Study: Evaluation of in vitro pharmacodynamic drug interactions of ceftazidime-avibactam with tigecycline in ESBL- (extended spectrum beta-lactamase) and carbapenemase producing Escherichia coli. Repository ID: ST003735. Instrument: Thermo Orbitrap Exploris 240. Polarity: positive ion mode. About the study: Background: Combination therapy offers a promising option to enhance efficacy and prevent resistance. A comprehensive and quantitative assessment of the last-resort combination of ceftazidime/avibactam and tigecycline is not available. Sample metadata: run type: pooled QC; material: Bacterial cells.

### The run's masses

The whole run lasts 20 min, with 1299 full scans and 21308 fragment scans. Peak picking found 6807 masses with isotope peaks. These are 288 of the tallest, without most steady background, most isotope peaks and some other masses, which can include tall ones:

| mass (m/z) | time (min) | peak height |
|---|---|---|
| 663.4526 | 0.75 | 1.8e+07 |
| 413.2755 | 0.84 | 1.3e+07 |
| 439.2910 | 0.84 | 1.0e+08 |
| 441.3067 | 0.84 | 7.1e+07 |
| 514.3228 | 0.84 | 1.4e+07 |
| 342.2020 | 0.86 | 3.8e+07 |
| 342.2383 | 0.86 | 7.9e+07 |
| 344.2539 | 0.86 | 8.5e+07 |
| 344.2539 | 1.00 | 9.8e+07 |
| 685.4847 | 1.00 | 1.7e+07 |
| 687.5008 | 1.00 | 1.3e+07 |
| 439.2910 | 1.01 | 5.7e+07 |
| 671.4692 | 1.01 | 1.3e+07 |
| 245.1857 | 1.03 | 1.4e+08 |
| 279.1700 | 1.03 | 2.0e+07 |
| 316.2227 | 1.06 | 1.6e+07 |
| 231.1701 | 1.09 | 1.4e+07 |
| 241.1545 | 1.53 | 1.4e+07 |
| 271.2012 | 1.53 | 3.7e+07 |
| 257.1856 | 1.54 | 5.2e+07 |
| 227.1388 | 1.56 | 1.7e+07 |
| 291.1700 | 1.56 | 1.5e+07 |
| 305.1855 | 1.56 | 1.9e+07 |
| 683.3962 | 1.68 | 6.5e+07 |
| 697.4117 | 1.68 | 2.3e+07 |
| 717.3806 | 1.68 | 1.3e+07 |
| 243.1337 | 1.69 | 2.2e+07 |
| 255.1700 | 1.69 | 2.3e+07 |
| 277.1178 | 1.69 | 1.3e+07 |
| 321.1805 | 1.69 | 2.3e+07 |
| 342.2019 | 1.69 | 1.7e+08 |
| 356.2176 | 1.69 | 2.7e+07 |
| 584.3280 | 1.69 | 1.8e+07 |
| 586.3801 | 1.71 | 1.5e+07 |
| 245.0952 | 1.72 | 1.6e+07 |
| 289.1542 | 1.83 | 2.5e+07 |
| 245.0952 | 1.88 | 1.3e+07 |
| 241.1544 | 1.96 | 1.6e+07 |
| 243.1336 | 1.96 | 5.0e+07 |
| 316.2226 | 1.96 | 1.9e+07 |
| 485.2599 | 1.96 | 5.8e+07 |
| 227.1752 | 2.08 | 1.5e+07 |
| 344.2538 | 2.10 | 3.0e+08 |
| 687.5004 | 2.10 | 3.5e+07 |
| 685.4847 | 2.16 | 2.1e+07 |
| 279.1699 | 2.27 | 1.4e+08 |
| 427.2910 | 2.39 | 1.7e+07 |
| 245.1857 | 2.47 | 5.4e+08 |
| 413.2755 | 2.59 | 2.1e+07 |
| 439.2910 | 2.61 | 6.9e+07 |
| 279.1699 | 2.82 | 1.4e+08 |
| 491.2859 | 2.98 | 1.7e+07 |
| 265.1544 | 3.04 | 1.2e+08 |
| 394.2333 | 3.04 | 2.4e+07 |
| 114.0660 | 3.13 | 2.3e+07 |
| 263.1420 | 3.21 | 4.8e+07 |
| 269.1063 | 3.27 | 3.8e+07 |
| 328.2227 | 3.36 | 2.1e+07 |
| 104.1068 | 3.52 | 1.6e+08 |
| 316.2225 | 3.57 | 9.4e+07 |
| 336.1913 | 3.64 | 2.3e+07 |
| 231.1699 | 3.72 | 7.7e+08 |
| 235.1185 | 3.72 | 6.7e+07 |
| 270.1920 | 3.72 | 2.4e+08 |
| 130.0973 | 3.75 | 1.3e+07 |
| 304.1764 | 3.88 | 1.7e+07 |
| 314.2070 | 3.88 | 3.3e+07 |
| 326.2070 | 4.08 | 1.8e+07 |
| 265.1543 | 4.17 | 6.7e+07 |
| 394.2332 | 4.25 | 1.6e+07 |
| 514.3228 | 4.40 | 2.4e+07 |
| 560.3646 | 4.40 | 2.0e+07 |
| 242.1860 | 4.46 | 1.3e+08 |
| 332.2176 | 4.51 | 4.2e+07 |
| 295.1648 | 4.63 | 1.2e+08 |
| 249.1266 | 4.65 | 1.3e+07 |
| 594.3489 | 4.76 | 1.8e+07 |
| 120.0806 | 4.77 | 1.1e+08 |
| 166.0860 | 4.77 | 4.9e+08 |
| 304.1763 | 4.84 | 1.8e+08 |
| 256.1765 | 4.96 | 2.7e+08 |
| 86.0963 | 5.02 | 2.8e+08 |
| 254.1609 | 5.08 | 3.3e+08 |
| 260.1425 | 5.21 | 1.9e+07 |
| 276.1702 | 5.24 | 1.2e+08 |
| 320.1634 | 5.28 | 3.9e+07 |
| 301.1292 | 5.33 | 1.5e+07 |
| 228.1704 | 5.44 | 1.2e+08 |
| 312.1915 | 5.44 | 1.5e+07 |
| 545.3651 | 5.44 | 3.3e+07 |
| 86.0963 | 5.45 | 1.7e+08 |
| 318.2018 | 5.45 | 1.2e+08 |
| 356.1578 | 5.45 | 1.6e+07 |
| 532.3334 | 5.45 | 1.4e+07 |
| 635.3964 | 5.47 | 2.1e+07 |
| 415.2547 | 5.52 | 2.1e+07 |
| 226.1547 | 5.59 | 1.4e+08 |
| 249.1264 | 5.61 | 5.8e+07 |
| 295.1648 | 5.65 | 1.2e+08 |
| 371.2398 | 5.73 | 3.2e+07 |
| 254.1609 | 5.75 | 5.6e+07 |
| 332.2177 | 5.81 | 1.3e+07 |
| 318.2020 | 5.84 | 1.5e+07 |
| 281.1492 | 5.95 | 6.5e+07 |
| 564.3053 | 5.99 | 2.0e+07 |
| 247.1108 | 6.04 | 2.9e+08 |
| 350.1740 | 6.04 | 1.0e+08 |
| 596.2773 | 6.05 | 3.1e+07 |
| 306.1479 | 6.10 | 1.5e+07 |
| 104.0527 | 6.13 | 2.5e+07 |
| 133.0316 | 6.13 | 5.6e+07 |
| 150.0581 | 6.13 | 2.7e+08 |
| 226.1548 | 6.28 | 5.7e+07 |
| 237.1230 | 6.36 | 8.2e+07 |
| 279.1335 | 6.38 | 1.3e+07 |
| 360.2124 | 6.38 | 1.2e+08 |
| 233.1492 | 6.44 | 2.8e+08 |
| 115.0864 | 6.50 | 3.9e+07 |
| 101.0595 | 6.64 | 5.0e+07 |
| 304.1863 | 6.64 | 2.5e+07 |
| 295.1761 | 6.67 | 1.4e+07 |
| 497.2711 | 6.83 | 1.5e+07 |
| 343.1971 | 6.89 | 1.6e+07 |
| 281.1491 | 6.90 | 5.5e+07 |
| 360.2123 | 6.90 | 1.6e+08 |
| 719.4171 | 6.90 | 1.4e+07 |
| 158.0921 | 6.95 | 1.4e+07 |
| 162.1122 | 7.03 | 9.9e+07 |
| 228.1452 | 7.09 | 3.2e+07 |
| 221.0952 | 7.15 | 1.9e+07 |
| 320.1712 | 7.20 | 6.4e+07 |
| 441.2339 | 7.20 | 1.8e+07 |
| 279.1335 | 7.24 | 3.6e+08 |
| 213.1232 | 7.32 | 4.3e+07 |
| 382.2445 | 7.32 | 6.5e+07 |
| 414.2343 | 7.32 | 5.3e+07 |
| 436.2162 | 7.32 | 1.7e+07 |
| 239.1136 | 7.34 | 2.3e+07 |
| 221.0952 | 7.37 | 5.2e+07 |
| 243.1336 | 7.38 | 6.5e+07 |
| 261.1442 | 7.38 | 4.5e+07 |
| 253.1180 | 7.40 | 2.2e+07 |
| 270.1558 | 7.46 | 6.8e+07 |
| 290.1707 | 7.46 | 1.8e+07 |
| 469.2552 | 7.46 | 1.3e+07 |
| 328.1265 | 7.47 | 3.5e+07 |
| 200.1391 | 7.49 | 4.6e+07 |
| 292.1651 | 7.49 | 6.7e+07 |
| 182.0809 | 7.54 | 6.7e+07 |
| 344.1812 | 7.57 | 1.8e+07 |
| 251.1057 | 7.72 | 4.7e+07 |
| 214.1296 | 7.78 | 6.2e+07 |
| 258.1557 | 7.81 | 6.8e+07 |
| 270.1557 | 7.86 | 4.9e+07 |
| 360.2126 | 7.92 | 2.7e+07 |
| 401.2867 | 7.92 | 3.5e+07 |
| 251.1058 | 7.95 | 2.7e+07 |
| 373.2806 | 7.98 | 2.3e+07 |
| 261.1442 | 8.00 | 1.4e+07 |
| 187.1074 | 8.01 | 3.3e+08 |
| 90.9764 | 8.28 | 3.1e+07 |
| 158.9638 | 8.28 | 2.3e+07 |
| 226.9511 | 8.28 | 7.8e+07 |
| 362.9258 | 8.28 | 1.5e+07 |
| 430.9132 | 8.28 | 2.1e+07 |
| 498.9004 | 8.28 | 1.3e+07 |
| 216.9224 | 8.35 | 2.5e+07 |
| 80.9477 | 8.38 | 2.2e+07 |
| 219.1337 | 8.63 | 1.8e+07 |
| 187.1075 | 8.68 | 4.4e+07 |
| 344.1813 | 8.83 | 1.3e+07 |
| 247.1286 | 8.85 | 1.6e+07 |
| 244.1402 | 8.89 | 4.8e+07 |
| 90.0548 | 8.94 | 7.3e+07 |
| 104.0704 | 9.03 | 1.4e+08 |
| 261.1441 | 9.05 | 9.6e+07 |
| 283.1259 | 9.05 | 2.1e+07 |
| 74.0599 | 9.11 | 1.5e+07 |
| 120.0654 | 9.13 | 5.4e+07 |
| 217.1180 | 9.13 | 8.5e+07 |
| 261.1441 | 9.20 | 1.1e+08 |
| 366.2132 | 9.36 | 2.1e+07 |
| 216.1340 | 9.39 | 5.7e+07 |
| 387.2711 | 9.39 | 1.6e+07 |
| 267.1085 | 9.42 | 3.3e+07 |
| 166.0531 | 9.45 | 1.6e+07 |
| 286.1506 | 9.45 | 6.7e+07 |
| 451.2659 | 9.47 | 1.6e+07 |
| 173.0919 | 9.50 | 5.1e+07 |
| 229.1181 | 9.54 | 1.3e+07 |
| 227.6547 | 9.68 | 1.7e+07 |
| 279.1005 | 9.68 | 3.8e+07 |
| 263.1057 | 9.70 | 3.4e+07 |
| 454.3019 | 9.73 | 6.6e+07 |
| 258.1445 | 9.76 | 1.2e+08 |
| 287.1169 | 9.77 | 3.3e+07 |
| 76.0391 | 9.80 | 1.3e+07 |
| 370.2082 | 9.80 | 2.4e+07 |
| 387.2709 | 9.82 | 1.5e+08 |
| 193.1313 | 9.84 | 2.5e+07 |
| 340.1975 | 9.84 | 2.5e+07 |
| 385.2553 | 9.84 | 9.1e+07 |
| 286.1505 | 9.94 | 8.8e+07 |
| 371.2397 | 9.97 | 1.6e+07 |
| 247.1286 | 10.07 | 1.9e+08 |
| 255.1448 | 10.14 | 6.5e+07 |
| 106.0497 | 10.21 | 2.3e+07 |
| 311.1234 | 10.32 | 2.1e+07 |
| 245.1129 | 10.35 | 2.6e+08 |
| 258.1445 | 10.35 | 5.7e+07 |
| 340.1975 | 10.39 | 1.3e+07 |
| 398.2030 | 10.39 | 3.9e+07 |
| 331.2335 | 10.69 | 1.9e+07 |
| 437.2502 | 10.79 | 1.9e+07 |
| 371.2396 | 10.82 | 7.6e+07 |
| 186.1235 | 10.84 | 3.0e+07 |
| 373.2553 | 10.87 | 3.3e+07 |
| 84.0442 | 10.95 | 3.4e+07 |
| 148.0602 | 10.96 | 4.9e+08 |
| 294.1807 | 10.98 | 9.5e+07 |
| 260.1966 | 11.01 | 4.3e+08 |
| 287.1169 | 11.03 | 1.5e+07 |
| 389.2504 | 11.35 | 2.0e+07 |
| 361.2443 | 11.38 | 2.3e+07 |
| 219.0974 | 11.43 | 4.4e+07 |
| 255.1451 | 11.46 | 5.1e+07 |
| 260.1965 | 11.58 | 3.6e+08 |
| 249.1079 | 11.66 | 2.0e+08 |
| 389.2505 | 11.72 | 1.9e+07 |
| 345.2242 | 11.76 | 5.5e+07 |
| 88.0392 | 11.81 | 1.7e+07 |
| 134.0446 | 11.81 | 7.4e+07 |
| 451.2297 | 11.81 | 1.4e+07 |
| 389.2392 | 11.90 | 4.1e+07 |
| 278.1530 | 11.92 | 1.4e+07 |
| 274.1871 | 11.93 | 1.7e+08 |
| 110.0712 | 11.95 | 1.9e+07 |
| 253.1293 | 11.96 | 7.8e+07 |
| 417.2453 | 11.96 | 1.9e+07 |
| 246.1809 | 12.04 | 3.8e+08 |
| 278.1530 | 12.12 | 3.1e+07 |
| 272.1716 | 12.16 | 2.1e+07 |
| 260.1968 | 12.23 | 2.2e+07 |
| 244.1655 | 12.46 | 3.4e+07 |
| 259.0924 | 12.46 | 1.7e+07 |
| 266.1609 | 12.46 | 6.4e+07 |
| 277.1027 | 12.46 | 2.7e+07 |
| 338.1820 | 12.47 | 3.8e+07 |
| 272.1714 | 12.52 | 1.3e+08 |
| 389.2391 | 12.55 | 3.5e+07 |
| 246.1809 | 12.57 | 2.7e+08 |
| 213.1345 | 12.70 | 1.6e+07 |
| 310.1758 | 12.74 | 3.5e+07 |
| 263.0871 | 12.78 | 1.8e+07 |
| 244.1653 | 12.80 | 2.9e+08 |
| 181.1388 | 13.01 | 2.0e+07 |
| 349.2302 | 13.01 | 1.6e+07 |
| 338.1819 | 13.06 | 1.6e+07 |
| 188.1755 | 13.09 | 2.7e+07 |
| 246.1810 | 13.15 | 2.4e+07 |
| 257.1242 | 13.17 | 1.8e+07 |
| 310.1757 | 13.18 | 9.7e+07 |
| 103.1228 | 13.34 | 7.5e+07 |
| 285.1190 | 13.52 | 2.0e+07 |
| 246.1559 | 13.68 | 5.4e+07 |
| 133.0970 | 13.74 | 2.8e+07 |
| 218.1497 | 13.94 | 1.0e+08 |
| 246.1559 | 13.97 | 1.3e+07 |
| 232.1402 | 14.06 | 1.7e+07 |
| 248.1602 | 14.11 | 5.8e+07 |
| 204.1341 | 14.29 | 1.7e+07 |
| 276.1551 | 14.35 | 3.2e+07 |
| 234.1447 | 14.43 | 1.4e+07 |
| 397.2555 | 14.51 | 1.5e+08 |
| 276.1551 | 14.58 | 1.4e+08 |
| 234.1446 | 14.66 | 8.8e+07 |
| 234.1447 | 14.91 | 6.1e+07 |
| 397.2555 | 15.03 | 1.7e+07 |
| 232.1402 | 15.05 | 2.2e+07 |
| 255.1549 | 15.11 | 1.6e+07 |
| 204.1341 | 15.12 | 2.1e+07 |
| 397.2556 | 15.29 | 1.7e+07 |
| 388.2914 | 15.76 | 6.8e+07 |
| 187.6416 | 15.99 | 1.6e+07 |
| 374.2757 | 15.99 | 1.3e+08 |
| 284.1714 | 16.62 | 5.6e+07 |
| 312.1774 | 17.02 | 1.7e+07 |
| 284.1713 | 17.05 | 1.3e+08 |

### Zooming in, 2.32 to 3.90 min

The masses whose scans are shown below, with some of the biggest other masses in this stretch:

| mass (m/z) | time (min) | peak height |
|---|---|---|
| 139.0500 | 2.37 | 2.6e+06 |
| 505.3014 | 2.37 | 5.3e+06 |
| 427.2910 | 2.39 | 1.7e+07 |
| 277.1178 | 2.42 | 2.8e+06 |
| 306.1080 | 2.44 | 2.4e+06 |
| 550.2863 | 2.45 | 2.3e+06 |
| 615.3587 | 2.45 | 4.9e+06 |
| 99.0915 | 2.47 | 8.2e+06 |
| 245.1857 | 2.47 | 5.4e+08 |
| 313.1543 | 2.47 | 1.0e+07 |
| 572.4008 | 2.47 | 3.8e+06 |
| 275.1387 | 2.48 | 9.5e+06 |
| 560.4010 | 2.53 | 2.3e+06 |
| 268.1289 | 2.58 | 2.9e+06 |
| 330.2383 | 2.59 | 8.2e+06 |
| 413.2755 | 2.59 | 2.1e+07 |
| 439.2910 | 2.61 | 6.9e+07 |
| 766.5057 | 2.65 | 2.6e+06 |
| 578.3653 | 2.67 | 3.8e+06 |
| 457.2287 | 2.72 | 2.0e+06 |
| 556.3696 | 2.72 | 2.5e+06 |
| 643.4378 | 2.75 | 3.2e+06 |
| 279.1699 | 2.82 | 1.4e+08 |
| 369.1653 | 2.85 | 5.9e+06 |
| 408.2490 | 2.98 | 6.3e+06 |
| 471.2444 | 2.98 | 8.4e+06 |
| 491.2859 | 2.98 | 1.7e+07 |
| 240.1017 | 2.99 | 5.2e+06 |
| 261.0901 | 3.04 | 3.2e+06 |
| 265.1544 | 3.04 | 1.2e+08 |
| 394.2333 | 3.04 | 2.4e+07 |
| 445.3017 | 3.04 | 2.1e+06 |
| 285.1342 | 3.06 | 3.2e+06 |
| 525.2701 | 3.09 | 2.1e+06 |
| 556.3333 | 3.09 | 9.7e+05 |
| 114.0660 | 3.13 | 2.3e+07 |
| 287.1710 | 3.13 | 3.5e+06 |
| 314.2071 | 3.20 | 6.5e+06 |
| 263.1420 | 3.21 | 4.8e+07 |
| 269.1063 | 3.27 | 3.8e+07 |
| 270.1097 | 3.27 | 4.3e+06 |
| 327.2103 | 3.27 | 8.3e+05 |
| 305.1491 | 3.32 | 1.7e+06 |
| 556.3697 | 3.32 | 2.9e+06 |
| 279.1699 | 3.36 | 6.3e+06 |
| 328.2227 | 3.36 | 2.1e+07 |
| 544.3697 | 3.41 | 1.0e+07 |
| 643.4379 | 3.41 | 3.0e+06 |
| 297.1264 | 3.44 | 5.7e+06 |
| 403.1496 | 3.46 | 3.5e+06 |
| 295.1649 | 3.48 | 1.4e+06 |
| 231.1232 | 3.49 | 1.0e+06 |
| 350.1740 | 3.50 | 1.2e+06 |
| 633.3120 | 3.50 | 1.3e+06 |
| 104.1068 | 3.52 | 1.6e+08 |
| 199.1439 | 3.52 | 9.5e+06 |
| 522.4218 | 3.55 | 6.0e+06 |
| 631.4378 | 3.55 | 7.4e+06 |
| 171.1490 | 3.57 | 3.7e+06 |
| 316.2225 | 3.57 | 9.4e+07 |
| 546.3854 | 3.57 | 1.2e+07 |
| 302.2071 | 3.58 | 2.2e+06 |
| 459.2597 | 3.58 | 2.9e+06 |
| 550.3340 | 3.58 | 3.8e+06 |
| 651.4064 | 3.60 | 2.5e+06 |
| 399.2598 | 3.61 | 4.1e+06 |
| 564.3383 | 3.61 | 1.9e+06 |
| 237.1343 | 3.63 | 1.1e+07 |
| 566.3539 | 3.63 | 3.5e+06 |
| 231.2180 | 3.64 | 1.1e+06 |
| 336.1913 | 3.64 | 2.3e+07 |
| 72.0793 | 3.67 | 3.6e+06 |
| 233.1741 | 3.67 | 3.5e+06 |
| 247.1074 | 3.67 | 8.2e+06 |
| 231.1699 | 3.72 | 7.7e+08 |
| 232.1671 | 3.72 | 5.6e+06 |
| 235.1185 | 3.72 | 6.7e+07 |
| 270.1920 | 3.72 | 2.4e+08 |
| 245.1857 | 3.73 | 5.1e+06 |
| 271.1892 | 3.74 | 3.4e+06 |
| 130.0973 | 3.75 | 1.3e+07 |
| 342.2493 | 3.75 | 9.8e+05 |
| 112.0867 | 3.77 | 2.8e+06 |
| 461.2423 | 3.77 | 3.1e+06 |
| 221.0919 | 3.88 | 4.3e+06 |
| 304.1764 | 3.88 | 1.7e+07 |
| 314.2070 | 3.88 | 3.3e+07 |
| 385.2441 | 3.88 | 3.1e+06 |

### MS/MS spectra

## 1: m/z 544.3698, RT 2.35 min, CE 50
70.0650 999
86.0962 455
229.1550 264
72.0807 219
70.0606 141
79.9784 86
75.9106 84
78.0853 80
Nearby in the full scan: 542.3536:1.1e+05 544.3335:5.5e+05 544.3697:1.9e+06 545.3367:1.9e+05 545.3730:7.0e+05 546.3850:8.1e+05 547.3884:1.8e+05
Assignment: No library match. No formula scored well. By mass alone: 86.0962 C5H12N+, 72.0807 C4H10N+, 70.0650 C4H8N+.

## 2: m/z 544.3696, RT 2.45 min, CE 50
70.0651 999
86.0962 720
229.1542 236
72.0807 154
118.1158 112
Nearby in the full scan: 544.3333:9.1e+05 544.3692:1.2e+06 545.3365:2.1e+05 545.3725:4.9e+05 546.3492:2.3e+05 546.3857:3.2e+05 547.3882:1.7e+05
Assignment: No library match. No formula scored well. By mass alone: 86.0962 C5H12N+, 72.0807 C4H10N+, 70.0651 C4H8N+.

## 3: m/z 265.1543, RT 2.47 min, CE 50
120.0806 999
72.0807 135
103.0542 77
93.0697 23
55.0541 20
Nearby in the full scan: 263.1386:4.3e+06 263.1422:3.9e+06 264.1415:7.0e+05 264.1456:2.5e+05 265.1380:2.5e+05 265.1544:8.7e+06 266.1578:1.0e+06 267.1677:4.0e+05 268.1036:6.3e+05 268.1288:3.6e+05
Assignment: [M+H]+ of C14H20N2O3; probably Phenylalanylvaline, CC(C)C(NC(=O)C(N)Cc1ccccc1)C(=O)O or a near isomer. Likely class: Carboxylic acids and derivatives.
Assigned peaks: 72.0807 C4H10N+ | 103.0542 C8H7+ | 120.0806 C8H10N+

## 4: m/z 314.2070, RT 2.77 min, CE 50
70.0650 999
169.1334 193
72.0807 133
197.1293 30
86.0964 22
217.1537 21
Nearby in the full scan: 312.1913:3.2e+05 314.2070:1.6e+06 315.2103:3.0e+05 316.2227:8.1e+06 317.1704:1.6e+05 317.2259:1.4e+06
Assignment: Tentatively Pro-Val-Val, CC(C)C(NC(=O)C(NC(=O)C1CCCN1)C(C)C)C(=O)O or a related isomer (C15H27N3O4, [M+H]+).
Assigned peaks: 70.0650 C4H8N+ | 72.0807 C4H10N+ | 169.1334 C9H17N2O+

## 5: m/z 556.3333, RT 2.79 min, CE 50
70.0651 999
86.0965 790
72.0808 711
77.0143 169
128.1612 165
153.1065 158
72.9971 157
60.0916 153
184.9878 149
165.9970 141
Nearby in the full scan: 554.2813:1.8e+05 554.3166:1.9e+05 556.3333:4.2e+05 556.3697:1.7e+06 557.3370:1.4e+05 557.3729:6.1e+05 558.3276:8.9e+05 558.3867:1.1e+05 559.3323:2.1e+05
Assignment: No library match. No formula scored well. By mass alone: 86.0965 C5H12N+, 72.0808 C4H10N+, 70.0651 C4H8N+. The spectrum may be mixed.

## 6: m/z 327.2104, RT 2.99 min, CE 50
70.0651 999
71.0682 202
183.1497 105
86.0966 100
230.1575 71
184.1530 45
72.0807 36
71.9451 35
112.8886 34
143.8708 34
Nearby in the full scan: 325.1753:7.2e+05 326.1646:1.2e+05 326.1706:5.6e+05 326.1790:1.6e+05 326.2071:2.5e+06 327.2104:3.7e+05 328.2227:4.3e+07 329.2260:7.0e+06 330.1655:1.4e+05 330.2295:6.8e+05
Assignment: Ion C16H28N3O4+, likely [M+H]+ of C16H27N3O4; structure open. The selected precursor is its M+1 isotope peak.

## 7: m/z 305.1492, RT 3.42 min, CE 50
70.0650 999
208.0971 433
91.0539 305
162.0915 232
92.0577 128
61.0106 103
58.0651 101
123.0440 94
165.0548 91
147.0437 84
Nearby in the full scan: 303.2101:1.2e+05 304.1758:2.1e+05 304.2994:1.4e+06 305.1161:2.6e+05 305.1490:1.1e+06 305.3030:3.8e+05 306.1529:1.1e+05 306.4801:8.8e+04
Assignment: Ion C16H21N2O4+; neutral C16H20N2O4, RDBE 8; structure open.
Assigned peaks: 58.0651 C3H8N+ | 70.0650 C4H8N+ | 91.0539 C7H7+ | 123.0440 C7H7O2+ | 147.0437 C9H7O2+ | 162.0915 C10H12NO+ | 165.0548 C9H9O3+ | 208.0971 C11H14NO3+

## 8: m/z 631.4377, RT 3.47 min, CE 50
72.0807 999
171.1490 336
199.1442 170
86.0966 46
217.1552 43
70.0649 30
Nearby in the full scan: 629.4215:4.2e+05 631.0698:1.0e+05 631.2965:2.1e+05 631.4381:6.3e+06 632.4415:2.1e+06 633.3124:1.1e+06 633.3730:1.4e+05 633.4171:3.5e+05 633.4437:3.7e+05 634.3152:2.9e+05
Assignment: Tentative composition C30H59N6O8+. Likely class: Polypeptides.
Assigned peaks: 72.0807 C4H10N+ | 86.0966 C5H12N+ | 171.1490 C9H19N2O+ | 199.1442 C10H19N2O2+ | 217.1552 C10H21N2O3+

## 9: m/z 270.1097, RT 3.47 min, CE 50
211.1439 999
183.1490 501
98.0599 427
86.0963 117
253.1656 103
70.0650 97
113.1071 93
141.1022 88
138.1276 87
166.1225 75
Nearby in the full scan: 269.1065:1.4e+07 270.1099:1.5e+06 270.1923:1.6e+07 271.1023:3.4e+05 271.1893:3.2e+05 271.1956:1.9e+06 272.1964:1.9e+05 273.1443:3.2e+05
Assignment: Composition C11H17N4O2S+; not identified further. The selected precursor is its M+1 isotope peak. The spectrum may be mixed.

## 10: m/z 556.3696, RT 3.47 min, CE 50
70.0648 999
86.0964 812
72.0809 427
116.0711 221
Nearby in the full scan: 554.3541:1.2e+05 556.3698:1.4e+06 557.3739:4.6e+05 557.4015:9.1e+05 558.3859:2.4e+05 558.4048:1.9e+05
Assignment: Tentative composition C27H50N5O7+.
Assigned peaks: 70.0648 C4H8N+ | 72.0809 C4H10N+ | 86.0964 C5H12N+ | 116.0711 C5H10NO2+

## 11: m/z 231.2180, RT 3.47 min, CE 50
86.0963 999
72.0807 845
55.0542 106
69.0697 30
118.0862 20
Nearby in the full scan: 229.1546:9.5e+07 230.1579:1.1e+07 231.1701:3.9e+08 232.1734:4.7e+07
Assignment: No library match. Candidate ion formulas, none certain: C11H27N4O+, score 0.35. By mass alone: 86.0963 C5H12N+, 72.0807 C4H10N+. The spectrum may be mixed.

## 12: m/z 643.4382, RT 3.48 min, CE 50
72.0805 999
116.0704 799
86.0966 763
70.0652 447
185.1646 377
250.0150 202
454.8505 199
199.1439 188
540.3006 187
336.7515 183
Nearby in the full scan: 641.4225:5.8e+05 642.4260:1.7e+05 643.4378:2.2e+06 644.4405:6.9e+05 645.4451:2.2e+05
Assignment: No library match. No formula scored well. By mass alone: 116.0704 C5H10NO2+, 86.0966 C5H12N+, 72.0805 C4H10N+, 70.0652 C4H8N+.

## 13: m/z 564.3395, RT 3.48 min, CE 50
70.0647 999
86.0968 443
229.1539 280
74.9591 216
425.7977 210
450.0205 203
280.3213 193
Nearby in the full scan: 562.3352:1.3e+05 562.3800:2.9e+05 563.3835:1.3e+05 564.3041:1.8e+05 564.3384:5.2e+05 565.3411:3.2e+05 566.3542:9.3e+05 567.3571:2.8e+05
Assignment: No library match. No formula scored well. By mass alone: 86.0968 C5H12N+, 70.0647 C4H8N+.

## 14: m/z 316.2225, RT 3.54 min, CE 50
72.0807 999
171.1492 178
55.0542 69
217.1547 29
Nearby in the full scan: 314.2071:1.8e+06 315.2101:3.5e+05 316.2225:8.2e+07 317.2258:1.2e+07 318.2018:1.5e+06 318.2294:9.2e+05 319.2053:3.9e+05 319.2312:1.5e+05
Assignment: [M+H]+ of C15H29N3O4; probably CC(C)C(N)C(=O)NC(C(=O)NC(C(=O)O)C(C)C)C(C)C or a near isomer. Likely class: Polypeptides.
Assigned peaks: 55.0542 C4H7+ | 72.0807 C4H10N+ | 171.1492 C9H19N2O+

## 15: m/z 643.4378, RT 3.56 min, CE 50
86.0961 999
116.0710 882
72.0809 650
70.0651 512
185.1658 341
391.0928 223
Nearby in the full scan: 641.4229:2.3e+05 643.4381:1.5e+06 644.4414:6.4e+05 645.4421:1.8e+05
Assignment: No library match. No formula scored well. By mass alone: 116.0710 C5H10NO2+, 86.0961 C5H12N+, 72.0809 C4H10N+, 70.0651 C4H8N+.

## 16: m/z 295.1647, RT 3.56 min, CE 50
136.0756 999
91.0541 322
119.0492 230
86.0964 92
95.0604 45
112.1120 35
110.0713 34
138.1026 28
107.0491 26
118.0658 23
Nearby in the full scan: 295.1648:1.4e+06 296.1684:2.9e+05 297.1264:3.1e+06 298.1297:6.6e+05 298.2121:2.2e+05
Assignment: Tentatively H-Tyr-Ile-OH, CCC(C)C(NC(=O)C(N)Cc1ccc(O)cc1)C(=O)O or a related isomer (C15H22N2O4, [M+H]+). Likely class: Carboxylic acids and derivatives.
Structure candidates for C15H22N2O4 [M+H]+, most likely first: H-Tyr-Ile-OH, CCC(C)C(NC(=O)C(N)Cc1ccc(O)cc1)C(=O)O 0.26 | H-Tyr-Leu-OH, CC(C)CC(NC(=O)C(N)Cc1ccc(O)cc1)C(=O)O 0.07 | none of these 0.67
Assigned peaks: 86.0964 C5H12N+ | 91.0541 C7H7+ | 95.0604 C5H7N2+ | 119.0492 C8H7O+ | 136.0756 C8H10NO+

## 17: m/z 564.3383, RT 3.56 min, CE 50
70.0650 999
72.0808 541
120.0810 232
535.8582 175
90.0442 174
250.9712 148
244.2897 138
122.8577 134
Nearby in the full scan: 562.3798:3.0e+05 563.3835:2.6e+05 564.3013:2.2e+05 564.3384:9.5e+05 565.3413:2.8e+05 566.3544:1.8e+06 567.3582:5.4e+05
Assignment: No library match. No formula scored well. By mass alone: 120.0810 C8H10N+, 72.0808 C4H10N+, 70.0650 C4H8N+.

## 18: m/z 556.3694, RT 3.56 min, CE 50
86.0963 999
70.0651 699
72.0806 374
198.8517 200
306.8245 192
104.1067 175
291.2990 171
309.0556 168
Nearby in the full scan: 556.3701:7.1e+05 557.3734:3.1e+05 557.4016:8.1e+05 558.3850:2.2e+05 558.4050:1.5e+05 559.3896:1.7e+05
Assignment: Tentative composition C27H50N5O7+. This scan alone may not settle the call.
Assigned peaks: 70.0651 C4H8N+ | 72.0806 C4H10N+ | 86.0963 C5H12N+ | 104.1067 C5H14NO+

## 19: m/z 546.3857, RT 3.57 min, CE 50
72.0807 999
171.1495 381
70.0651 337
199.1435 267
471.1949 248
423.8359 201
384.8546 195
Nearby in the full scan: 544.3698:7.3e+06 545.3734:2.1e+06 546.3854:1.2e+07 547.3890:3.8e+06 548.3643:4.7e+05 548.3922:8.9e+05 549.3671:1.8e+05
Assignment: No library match. No formula scored well. By mass alone: 171.1495 C9H19N2O+, 72.0807 C4H10N+, 70.0651 C4H8N+.

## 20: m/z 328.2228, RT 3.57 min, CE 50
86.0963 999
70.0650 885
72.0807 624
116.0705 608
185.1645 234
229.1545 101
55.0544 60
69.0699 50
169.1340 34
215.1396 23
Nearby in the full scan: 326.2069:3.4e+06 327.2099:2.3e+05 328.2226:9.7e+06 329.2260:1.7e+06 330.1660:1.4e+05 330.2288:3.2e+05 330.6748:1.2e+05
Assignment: Ion C16H30N3O4+, likely [M+H]+ of C16H29N3O4; structure open. Likely class: Carboxylic acids and derivatives.
Structure candidates for C16H29N3O4 [M+H]+, most likely first: Ile-Val-Pro, CCC(C)C(N)C(=O)NC(C(=O)N1CCCC1C(=O)O)C(C)C 0.14 | Leu-Val-Pro, CC(C)CC(N)C(=O)NC(C(=O)N1CCCC1C(=O)O)C(C)C 0.06 | Val-Ile-Pro, CCC(C)C(NC(=O)C(N)C(C)C)C(=O)N1CCCC1C(=O)O 0.06 | none of these 0.74
Assigned peaks: 55.0544 C4H7+ | 69.0699 C5H9+ | 70.0650 C4H8N+ | 72.0807 C4H10N+ | 86.0963 C5H12N+ | 116.0705 C5H10NO2+ | 185.1645 C10H21N2O+ | 229.1545 C11H21N2O3+

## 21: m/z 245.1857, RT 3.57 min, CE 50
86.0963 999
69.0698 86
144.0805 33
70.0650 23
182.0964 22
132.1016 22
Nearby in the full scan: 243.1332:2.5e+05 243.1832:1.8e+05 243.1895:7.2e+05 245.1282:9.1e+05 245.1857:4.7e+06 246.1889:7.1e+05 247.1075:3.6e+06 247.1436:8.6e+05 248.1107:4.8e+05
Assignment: Tentatively H-Leu-Ile-OH, CCC(C)C(NC(=O)C(N)CC(C)C)C(=O)O or a related isomer (C12H24N2O3, [M+H]+).
Assigned peaks: 69.0698 C5H9+ | 86.0963 C5H12N+

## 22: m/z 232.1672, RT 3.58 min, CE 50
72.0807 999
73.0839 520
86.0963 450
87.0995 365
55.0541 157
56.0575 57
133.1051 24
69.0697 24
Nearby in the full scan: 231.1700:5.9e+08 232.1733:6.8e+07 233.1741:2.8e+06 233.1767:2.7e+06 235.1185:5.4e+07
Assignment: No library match. No formula scored well. By mass alone: 86.0963 C5H12N+, 72.0807 C4H10N+, 55.0541 C4H7+. The spectrum may be mixed.

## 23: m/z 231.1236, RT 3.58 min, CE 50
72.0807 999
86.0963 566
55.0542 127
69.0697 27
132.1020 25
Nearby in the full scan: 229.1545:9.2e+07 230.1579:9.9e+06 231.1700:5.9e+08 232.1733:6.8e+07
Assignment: Tentative composition C12H15N4O+. Possibly formed in the source. The spectrum may be mixed.
Assigned peaks: 55.0542 C4H7+ | 72.0807 C4H10N+

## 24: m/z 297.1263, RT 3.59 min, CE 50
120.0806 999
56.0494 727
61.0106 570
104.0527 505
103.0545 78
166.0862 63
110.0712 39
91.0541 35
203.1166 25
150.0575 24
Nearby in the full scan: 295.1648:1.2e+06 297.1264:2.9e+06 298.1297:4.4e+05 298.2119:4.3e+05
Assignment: [M+H]+ of C14H20N2O3S; probably H-Phe-Met-OH, CSCCC(NC(=O)C(N)Cc1ccccc1)C(=O)O or a near isomer. Likely class: Carboxylic acids and derivatives.
Assigned peaks: 56.0494 C3H6N+ | 61.0106 C2H5S+ | 103.0545 C8H7+ | 104.0527 C4H10NS+ | 120.0806 C8H10N+ | 166.0862 C9H12NO2+

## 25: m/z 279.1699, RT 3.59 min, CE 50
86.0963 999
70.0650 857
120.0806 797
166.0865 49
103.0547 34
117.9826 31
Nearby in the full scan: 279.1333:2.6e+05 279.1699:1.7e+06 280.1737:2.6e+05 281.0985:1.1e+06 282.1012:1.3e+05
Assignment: Tentatively H-Leu-Phe-OH, CC(C)CC(N)C(=O)NC(Cc1ccccc1)C(=O)O or a related isomer (C15H22N2O3, [M+H]+). Likely class: Carboxylic acids and derivatives.
Assigned peaks: 70.0650 C4H8N+ | 86.0963 C5H12N+ | 120.0806 C8H10N+ | 166.0865 C9H12NO2+

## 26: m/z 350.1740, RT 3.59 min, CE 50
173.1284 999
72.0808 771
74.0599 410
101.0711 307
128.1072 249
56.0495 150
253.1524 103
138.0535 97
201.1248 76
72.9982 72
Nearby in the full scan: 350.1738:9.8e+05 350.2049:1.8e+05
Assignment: Tentatively Thr-Val-Met, CSCCC(NC(=O)C(NC(=O)C(N)C(C)O)C(C)C)C(=O)O or a related isomer (C14H27N3O5S, [M+H]+).
Assigned peaks: 56.0495 C3H6N+ | 72.0808 C4H10N+ | 74.0599 C3H8NO+ | 101.0711 C4H9N2O+ | 128.1072 C7H14NO+ | 173.1284 C8H17N2O2+

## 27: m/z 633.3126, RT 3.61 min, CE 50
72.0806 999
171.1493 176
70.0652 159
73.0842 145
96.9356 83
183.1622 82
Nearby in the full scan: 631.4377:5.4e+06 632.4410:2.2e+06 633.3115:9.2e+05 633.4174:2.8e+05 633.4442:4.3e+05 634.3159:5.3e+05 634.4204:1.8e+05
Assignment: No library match. No formula scored well. By mass alone: 171.1493 C9H19N2O+, 72.0806 C4H10N+, 70.0652 C4H8N+.

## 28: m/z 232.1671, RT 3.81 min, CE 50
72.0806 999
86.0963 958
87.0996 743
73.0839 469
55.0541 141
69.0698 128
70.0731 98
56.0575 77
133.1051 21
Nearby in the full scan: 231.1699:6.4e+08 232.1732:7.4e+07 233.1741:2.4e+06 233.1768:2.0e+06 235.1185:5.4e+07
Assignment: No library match. No formula scored well. By mass alone: 86.0963 C5H12N+, 72.0806 C4H10N+, 69.0698 C5H9+, 55.0541 C4H7+. The spectrum may be mixed.

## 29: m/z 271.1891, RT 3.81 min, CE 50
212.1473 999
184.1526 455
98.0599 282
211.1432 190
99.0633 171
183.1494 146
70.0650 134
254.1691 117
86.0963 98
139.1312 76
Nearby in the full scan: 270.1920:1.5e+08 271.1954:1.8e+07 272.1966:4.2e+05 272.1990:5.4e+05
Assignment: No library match. No formula scored well. By mass alone: 86.0963 C5H12N+, 70.0650 C4H8N+. The spectrum may be mixed.

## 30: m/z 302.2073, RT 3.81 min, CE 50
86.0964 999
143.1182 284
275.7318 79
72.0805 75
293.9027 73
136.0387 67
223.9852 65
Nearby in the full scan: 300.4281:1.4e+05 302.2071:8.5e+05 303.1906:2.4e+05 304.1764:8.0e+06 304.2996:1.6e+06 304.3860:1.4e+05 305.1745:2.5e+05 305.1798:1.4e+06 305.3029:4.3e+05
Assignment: Ion C14H28N3O4+, likely [M+H]+ of C14H27N3O4; structure open. This scan alone may not settle the call.
Structure candidates for C14H27N3O4 [M+H]+, most likely first: Gly-Ile-Ile, CCC(C)C(NC(=O)C(NC(=O)CN)C(C)CC)C(=O)O 0.29 | Gly-Leu-Ile, CCC(C)C(NC(=O)C(CC(C)C)NC(=O)CN)C(=O)O 0.05 | Gly-Ile-Leu, CCC(C)C(NC(=O)CN)C(=O)NC(CC(C)C)C(=O)O 0.03 | none of these 0.63
Assigned peaks: 72.0805 C4H10N+ | 86.0964 C5H12N+ | 136.0387 C7H6NO2+ | 143.1182 C7H15N2O+

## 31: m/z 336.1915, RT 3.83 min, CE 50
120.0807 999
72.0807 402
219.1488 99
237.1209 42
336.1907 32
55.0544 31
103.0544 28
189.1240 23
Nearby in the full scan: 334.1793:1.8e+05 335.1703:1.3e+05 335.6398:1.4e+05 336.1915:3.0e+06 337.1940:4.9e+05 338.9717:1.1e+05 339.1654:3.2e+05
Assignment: Ion C17H26N3O4+, likely [M+H]+ of C17H25N3O4; structure open.
Assigned peaks: 72.0807 C4H10N+ | 120.0807 C8H10N+ | 219.1488 C13H19N2O+ | 336.1907 C17H26N3O4+ precursor

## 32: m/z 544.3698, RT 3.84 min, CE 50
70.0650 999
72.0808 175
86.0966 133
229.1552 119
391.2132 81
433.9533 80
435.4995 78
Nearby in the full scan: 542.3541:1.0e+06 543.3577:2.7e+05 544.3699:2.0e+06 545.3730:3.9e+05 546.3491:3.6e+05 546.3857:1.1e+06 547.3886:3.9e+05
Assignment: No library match. No formula scored well. By mass alone: 86.0966 C5H12N+, 72.0808 C4H10N+, 70.0650 C4H8N+.

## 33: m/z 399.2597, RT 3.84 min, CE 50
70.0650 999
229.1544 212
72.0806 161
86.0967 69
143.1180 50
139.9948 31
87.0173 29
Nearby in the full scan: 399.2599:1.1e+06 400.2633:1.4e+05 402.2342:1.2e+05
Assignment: Tentatively CCC(C)C(NC(=O)C1CCCN1C(=O)C(NC(=O)C(C)N)C(C)C)C(=O)O or a related isomer (C19H34N4O5, [M+H]+).
Structure candidates for C19H34N4O5 [M+H]+, most likely first: CCC(C)C(NC(=O)C1CCCN1C(=O)C(NC(=O)C(C)N)C(C)C)C(=O)O 0.30 | CC(C)CC(NC(=O)C1CCCN1C(=O)C(NC(=O)C(C)N)C(C)C)C(=O)O (in silico) 0.03 | none of these 0.67
Assigned peaks: 70.0650 C4H8N+ | 72.0806 C4H10N+ | 86.0967 C5H12N+ | 143.1180 C7H15N2O+ | 229.1544 C11H21N2O3+

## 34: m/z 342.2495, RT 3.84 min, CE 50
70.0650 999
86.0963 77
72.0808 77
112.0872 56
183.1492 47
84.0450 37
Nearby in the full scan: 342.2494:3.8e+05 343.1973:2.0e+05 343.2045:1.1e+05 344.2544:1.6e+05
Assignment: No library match. Candidate ion formulas, none certain: C16H32N5O3+, score 0.70. The first would be C16H31N5O3 as [M+H]+. Assuming C16H32N5O3+: assigned product ions: 183.1492 C10H19N2O+, 112.0872 C5H10N3+, 86.0963 C5H12N+, 72.0808 C4H10N+, 70.0650 C4H8N+.

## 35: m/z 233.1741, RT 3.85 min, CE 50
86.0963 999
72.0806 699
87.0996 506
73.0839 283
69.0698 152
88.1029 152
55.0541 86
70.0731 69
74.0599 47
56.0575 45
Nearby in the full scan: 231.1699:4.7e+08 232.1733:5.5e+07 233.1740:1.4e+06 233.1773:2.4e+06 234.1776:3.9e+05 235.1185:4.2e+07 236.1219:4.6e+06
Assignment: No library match. No formula scored well. By mass alone: 86.0963 C5H12N+, 72.0806 C4H10N+, 69.0698 C5H9+, 55.0541 C4H7+. The spectrum may be mixed.

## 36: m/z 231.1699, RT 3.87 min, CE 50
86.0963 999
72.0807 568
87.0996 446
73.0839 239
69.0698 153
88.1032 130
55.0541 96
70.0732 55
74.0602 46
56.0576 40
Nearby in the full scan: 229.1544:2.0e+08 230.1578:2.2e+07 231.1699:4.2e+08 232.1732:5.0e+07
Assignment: Ion C11H23N2O3+, likely [M+H]+ of C11H22N2O3; structure open. Likely class: Carboxylic acids and derivatives.
Structure candidates for C11H22N2O3 [M+H]+, most likely first: Valylleucine, CC(C)CC(NC(=O)C(N)C(C)C)C(=O)O 0.13 | ValylIsoleucine, CCC(C)C(NC(=O)C(N)C(C)C)C(=O)O 0.09 | none of these 0.78
Assigned peaks: 55.0541 C4H7+ | 69.0698 C5H9+ | 72.0807 C4H10N+ | 74.0602 C3H8NO+ | 86.0963 C5H12N+

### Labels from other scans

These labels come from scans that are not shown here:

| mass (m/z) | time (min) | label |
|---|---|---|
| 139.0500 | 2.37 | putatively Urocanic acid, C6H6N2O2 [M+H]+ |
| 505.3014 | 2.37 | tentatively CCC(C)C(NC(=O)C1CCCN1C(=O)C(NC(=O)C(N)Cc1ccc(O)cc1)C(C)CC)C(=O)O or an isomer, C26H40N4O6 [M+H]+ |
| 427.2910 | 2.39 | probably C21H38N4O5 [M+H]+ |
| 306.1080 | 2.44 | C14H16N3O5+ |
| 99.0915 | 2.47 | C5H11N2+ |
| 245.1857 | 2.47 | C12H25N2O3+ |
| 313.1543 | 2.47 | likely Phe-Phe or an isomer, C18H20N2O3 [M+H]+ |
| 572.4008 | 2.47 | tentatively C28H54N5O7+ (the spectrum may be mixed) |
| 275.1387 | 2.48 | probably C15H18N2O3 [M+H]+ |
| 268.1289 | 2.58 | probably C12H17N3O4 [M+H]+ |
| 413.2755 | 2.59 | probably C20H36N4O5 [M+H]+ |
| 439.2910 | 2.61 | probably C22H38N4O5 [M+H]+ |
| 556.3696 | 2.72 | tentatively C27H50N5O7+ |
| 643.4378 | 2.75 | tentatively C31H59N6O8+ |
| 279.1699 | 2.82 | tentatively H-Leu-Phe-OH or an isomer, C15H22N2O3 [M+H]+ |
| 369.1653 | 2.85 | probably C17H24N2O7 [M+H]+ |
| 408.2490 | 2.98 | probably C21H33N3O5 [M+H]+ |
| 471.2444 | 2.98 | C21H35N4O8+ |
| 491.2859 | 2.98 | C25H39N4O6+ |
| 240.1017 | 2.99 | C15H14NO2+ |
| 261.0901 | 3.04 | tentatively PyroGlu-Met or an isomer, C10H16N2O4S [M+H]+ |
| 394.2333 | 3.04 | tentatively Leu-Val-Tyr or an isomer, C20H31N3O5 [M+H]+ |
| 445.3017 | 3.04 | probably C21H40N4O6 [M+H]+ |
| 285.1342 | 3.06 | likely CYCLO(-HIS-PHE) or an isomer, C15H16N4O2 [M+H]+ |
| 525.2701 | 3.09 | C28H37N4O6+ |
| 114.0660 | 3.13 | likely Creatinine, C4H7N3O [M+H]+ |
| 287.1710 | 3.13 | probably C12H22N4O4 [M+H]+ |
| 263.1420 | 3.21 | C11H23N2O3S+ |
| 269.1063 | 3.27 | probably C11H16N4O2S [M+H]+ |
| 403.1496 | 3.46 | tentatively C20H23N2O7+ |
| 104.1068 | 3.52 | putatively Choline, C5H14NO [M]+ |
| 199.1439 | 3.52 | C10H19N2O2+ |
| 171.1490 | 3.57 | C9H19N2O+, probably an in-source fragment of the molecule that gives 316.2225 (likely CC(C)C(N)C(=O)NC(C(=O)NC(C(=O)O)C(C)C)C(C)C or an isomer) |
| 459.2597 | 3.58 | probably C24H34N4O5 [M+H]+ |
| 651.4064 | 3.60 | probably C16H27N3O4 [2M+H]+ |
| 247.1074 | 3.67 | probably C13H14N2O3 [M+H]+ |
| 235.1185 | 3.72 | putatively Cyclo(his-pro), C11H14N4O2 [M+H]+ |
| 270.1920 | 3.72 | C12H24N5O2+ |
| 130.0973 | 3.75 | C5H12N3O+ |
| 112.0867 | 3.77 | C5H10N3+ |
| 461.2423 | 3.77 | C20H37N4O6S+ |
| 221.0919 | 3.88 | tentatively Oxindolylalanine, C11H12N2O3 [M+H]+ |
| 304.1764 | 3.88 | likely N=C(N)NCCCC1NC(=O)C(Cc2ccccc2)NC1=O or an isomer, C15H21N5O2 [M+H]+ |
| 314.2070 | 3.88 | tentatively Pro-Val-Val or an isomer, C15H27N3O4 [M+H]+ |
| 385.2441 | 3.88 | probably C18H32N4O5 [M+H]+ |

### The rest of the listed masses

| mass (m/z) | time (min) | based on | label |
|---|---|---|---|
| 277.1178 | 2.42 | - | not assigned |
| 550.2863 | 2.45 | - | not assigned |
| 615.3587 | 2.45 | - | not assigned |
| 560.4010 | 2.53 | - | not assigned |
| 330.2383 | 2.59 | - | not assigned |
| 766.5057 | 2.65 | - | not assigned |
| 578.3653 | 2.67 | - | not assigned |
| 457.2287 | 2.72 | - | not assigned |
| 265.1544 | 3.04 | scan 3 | likely Phenylalanylvaline or an isomer, C14H20N2O3 [M+H]+ |
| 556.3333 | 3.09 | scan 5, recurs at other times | not assigned (perhaps background, or a peak's tail) |
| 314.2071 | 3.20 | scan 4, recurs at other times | tentatively Pro-Val-Val or an isomer, C15H27N3O4 [M+H]+ (perhaps background, or a peak's tail) |
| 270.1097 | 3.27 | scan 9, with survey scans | probably an isotope peak of 269.1063 |
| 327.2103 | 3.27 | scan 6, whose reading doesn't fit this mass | not assigned |
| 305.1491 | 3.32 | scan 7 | C16H21N2O4+ |
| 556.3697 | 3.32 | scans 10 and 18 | tentatively C27H50N5O7+ |
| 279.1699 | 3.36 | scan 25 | tentatively H-Leu-Phe-OH or an isomer, C15H22N2O3 [M+H]+ |
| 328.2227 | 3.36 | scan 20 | probably C16H29N3O4 [M+H]+ |
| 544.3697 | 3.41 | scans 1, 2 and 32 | not assigned |
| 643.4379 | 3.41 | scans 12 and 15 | not assigned |
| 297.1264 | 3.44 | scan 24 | likely H-Phe-Met-OH or an isomer, C14H20N2O3S [M+H]+ |
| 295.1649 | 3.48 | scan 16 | tentatively H-Tyr-Ile-OH or an isomer, C15H22N2O4 [M+H]+ |
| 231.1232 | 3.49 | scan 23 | tentatively C12H15N4O+ (the spectrum may be mixed) |
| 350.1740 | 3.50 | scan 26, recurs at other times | tentatively Thr-Val-Met or an isomer, C14H27N3O5S [M+H]+ (perhaps background, or a peak's tail) |
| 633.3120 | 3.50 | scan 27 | not assigned |
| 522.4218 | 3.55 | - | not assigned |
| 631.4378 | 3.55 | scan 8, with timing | probably [2M+H]+ of the molecule that gives 316.2225 (likely CC(C)C(N)C(=O)NC(C(=O)NC(C(=O)O)C(C)C)C(C)C or an isomer) |
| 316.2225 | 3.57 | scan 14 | likely CC(C)C(N)C(=O)NC(C(=O)NC(C(=O)O)C(C)C)C(C)C or an isomer, C15H29N3O4 [M+H]+ |
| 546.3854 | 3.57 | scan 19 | not assigned |
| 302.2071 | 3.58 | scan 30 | probably C14H27N3O4 [M+H]+ |
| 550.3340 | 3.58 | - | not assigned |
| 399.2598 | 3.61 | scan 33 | tentatively CCC(C)C(NC(=O)C1CCCN1C(=O)C(NC(=O)C(C)N)C(C)C)C(=O)O or an isomer, C19H34N4O5 [M+H]+ |
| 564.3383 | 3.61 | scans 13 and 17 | not assigned |
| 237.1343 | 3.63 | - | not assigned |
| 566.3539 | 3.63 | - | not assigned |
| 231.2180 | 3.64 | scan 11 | not assigned |
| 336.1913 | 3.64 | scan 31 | probably C17H25N3O4 [M+H]+ |
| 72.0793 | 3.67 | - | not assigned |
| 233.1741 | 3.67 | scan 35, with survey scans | probably an isotope peak of 231.1699 |
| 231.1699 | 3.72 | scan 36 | probably C11H22N2O3 [M+H]+ |
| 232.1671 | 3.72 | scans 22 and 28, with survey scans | probably an isotope peak of 231.1699 |
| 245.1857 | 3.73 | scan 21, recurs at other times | tentatively H-Leu-Ile-OH or an isomer, C12H24N2O3 [M+H]+ (perhaps background, or a peak's tail) |
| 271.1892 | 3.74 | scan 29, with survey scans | probably an isotope peak of 270.1920 |
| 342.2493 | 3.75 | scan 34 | not assigned |

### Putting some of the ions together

- At 3.57 min, 3 masses probably come from one molecule, likely CC(C)C(N)C(=O)NC(C(=O)NC(C(=O)O)C(C)C)C(C)C or an isomer (C15H29N3O4): 316.2225 [M+H]+, 631.4378 [2M+H]+ and 171.1490 fragment.